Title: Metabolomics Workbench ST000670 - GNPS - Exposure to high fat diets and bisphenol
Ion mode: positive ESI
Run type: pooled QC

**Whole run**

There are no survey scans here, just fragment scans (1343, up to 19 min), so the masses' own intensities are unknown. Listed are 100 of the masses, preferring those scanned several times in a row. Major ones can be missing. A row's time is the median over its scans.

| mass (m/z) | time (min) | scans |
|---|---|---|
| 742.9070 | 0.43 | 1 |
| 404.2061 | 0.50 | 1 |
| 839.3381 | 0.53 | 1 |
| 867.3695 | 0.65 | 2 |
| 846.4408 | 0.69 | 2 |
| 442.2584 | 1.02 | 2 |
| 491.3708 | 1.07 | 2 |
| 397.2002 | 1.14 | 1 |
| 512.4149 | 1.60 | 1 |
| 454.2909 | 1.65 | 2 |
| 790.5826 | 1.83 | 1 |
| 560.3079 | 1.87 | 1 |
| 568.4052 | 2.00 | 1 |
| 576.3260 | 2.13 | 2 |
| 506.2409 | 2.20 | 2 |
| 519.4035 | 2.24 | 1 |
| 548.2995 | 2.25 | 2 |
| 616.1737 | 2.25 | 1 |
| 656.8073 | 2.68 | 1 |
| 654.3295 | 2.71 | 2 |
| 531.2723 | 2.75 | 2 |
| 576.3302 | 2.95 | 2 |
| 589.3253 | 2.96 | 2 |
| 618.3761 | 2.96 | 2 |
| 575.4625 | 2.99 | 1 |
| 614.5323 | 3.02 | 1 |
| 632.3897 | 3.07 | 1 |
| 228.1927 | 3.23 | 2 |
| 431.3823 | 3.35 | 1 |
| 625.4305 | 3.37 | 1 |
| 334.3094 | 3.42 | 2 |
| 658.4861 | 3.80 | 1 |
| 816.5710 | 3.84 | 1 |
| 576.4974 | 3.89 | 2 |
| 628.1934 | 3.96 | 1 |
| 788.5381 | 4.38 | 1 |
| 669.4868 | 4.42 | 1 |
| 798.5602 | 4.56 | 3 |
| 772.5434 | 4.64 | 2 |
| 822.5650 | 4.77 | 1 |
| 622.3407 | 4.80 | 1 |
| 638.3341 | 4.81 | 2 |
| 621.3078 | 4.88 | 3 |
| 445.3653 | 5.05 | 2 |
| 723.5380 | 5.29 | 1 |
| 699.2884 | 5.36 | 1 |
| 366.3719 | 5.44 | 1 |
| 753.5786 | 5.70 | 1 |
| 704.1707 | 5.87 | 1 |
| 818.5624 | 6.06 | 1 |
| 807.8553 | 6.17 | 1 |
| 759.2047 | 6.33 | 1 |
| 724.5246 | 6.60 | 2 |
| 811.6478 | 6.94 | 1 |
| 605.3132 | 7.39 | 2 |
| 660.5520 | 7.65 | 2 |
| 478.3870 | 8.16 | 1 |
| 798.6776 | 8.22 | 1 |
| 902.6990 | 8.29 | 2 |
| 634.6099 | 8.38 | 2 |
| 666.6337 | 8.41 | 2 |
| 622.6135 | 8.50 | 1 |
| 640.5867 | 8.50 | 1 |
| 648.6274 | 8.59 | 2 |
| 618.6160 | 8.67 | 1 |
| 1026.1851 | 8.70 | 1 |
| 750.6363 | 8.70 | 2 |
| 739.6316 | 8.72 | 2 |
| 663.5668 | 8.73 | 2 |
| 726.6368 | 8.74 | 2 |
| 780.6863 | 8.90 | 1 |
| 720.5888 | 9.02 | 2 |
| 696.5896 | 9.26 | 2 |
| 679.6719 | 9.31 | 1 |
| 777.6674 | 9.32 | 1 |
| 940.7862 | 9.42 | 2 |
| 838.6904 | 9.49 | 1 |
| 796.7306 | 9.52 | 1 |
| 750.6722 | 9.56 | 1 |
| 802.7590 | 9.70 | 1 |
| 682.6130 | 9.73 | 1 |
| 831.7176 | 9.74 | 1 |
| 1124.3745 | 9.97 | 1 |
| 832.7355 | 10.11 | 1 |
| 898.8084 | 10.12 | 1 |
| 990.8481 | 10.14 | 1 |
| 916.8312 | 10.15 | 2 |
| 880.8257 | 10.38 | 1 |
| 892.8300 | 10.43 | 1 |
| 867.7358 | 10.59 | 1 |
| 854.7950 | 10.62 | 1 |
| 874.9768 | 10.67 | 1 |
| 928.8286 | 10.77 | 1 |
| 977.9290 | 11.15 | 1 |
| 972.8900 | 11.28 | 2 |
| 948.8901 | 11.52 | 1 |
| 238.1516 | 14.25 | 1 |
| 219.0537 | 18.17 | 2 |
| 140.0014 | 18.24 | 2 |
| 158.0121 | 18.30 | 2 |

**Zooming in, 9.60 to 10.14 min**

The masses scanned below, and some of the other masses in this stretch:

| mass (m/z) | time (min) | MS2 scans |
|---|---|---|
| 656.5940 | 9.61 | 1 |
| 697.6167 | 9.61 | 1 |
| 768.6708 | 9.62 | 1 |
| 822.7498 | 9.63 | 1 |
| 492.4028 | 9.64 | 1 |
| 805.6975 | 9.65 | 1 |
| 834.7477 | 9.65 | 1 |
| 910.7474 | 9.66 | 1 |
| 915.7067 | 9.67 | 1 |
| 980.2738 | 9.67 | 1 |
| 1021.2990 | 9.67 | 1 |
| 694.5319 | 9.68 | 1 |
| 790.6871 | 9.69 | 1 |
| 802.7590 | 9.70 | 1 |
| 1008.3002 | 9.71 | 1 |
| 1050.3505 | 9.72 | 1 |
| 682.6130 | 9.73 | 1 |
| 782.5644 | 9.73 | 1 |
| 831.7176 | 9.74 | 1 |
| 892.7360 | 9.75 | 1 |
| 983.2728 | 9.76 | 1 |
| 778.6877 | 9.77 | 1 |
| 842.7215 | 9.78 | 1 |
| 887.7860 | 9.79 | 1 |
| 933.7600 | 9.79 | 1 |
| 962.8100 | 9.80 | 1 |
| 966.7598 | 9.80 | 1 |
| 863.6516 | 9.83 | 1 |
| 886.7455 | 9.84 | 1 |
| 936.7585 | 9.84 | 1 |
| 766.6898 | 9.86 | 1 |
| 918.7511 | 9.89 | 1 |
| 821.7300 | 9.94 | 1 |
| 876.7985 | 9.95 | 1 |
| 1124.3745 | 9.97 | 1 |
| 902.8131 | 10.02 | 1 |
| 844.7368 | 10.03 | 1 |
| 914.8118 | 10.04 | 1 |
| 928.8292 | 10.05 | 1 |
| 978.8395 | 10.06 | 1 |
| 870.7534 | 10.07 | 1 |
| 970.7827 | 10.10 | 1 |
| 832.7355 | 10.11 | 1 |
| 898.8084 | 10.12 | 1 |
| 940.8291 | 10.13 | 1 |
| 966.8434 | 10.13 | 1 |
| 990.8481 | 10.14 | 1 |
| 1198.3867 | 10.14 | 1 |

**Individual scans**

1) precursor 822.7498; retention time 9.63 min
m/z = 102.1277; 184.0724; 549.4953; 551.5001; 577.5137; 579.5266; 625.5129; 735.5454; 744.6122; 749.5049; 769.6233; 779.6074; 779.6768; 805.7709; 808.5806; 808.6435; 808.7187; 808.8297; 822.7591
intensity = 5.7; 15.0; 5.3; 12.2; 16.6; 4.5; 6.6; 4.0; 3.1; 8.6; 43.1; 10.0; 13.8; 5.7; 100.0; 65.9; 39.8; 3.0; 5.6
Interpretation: Tentative composition C51H100NO6+. Some main peaks are unassigned, so the spectrum may be mixed.

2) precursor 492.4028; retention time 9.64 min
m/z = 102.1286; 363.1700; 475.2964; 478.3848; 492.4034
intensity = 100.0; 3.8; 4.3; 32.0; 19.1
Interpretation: Tentative composition C30H54NO4+. A better scan would help confirm this.

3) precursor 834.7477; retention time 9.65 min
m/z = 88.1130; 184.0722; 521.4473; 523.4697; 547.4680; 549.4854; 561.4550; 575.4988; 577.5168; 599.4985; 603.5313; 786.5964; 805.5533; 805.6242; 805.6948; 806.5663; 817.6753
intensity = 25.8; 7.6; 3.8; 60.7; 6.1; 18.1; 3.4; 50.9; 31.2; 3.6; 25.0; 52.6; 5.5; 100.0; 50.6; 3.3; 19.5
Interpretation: The ion is C52H100NO6+. A better scan would help confirm this.

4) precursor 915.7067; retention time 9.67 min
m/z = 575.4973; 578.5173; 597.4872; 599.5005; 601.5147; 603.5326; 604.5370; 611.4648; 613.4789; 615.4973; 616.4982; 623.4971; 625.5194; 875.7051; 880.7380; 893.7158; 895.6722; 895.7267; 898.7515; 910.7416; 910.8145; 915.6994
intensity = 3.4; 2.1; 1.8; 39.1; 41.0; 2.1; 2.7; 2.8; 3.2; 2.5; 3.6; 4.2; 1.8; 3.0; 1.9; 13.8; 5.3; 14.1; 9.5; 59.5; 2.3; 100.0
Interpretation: Tentative composition C57H96NaO7+. This ion alone may not settle the call.

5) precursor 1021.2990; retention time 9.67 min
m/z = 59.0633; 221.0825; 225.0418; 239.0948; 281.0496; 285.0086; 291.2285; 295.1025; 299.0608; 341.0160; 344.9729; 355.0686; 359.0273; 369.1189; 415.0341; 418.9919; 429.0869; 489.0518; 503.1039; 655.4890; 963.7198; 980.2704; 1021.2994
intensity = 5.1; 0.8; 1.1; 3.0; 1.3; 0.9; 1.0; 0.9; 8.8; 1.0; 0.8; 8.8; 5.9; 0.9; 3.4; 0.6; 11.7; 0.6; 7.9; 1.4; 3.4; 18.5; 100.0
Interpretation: Likely siloxane background ion.

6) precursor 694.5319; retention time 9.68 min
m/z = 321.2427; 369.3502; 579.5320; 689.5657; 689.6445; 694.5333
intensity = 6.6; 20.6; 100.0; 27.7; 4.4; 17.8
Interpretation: Tentative composition C37H77NO8P+.

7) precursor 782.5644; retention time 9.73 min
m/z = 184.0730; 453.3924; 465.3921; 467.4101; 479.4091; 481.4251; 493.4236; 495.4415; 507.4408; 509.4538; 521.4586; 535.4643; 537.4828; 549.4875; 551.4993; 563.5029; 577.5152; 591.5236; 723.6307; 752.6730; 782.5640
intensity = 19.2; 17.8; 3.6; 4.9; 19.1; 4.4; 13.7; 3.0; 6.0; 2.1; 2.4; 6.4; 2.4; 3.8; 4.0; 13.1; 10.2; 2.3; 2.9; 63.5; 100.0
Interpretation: Tentative composition C44H81NO8P+. Likely class: Glycerophospholipids. A better scan would help confirm this.

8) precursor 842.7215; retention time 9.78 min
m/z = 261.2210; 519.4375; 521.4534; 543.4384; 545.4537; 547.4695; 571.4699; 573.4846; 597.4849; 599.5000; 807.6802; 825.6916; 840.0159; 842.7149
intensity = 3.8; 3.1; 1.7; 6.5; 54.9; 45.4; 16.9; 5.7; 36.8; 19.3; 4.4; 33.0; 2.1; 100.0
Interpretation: triacylglycerol; TG 50:5; C53H92O6; [M+NH4]+.

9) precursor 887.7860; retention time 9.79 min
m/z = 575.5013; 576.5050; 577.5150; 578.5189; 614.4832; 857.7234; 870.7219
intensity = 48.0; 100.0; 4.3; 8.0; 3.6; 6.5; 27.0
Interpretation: The ion is C56H104NO6+. The selected precursor is its M+1 isotope peak.

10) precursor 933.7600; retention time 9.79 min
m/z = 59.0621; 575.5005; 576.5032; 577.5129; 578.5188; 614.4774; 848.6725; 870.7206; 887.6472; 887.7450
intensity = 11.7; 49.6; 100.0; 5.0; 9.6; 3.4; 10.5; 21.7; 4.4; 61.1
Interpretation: Tentatively the lipid PS O-46:1 (C52H102NO9P, [M+NH4]+).

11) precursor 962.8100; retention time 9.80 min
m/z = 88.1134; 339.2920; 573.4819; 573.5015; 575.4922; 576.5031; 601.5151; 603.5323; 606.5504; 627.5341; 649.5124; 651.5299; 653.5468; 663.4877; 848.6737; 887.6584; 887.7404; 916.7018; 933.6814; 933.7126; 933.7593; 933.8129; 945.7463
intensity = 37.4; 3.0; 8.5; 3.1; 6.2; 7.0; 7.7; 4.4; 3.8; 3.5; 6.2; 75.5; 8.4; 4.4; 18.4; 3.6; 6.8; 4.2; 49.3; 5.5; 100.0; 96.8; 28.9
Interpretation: Tentative composition C62H108NO6+.

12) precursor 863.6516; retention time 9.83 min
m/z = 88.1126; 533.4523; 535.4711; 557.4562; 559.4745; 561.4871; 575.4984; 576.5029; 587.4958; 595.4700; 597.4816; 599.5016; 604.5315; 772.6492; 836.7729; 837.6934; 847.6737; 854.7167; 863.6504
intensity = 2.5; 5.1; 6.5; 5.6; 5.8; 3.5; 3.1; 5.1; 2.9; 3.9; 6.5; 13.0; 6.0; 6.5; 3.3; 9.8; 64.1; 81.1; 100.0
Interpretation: Appears at about the same time as scan 8, and together they fit one molecule, C53H92O6, as [M+NH4]+ there and [M+K]+ here. The ion is then C53H92KO6+.

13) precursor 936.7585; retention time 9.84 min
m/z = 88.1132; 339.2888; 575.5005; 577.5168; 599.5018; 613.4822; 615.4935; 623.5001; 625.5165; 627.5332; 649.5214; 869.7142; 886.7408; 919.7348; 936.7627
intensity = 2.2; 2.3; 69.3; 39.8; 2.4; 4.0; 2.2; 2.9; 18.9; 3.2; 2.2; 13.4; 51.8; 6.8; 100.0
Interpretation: Tentative composition C59H102NO7+.

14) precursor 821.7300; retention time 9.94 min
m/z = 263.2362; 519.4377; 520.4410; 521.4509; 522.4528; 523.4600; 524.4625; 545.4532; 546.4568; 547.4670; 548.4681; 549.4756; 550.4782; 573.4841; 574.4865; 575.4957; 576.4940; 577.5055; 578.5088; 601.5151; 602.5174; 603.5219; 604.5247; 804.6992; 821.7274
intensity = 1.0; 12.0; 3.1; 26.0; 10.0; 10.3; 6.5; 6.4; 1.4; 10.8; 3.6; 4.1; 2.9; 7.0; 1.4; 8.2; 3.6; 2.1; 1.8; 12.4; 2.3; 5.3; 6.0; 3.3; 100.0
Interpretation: Tentative composition C50H97N2O6+.

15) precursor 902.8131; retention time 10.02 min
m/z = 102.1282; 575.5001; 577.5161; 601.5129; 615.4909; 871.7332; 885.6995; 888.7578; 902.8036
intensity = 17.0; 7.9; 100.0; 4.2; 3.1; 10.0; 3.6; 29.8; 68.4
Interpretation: Tentative composition C57H108NO6+.

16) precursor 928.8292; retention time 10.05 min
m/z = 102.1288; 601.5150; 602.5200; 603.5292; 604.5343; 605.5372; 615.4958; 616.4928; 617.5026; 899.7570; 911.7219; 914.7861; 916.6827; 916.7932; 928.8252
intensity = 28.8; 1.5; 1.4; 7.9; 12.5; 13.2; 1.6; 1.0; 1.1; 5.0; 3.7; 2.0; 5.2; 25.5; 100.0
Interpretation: The ion is C59H110NO6+. A better scan would help confirm this.

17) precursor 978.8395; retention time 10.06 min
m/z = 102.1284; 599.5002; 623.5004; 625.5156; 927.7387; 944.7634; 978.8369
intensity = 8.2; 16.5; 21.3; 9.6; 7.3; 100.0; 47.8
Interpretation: Tentative composition C63H112NO6+. A better scan would help confirm this.

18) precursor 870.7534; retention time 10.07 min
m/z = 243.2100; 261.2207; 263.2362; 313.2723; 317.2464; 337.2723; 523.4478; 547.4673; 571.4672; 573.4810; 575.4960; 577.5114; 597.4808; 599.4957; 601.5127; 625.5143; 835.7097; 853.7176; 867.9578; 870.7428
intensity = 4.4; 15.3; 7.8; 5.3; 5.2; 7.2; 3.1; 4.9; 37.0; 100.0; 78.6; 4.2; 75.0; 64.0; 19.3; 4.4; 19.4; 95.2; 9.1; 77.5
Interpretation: The ion is C55H100NO6+. A better scan would help confirm this.

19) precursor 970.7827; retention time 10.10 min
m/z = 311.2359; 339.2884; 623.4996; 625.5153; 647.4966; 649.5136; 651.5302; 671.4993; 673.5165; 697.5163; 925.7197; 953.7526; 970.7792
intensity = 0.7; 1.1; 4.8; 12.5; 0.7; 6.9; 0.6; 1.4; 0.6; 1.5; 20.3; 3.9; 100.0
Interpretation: The ion is C63H104NO6+.

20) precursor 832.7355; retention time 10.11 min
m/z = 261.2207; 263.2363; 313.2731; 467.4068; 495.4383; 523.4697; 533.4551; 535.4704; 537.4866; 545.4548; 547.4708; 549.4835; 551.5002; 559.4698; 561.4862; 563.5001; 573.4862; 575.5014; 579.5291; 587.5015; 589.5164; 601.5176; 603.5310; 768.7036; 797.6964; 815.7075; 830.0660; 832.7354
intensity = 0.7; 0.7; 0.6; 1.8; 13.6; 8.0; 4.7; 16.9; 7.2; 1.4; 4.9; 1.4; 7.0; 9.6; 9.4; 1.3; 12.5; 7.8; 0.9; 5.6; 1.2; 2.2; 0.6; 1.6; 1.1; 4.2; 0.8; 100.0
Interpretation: [M+NH4]+ of TG 49:3, C52H94O6 (rule-based lipid annotation).

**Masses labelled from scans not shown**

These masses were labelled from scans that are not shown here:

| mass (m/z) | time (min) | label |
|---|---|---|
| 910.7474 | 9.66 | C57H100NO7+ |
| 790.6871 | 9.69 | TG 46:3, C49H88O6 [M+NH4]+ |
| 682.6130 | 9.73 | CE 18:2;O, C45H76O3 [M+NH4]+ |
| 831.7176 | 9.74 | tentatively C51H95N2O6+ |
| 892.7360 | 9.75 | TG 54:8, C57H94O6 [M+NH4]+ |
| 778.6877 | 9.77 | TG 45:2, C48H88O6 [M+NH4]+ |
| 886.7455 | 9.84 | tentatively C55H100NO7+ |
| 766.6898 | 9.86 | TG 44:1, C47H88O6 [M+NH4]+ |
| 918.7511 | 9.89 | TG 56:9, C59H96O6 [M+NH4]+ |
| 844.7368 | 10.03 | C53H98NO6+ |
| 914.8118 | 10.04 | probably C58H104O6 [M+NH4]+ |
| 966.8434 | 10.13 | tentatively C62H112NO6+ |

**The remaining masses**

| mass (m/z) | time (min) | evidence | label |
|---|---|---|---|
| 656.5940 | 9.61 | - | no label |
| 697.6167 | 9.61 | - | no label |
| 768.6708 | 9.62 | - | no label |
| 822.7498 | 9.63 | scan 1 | tentatively C51H100NO6+ (the spectrum may be mixed) |
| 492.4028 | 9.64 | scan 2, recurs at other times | tentatively C30H54NO4+ (perhaps background, or a peak's tail) |
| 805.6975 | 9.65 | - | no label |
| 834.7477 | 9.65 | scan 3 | probably C52H100NO6+ |
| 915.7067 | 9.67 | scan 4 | tentatively C57H96NaO7+ |
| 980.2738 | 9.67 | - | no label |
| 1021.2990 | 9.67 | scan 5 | probably a siloxane background ion |
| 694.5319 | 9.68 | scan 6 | tentatively C37H77NO8P+ |
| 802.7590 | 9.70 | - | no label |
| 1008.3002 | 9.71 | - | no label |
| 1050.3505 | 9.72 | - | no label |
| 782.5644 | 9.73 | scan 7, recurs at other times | tentatively C44H81NO8P+ (perhaps background, or a peak's tail) |
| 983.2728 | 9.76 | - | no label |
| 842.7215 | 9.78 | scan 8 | TG 50:5, C53H92O6 [M+NH4]+ |
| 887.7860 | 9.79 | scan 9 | perhaps an isotope peak of C56H104NO6+ |
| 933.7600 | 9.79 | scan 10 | tentatively PS O-46:1, C52H102NO9P [M+NH4]+ |
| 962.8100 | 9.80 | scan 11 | tentatively C62H108NO6+ |
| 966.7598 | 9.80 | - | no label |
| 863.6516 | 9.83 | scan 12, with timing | probably [M+K]+ of the molecule that gives 842.7215 (TG 50:5) |
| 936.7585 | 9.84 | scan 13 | tentatively C59H102NO7+ |
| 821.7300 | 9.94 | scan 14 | tentatively C50H97N2O6+ |
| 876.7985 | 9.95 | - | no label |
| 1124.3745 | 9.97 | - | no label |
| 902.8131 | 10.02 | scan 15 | tentatively C57H108NO6+ |
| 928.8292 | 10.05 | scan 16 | probably C59H110NO6+ |
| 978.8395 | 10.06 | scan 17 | tentatively C63H112NO6+ |
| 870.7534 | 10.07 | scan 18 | probably C55H100NO6+ |
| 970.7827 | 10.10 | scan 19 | probably C63H104NO6+ |
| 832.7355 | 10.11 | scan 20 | TG 49:3, C52H94O6 [M+NH4]+ |
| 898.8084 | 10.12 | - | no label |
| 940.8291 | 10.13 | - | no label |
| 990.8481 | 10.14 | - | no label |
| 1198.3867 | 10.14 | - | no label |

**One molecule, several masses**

- At 9.78 min, 2 masses probably come from one molecule, TG 50:5 (C53H92O6): 842.7215 [M+NH4]+ and 863.6516 [M+K]+.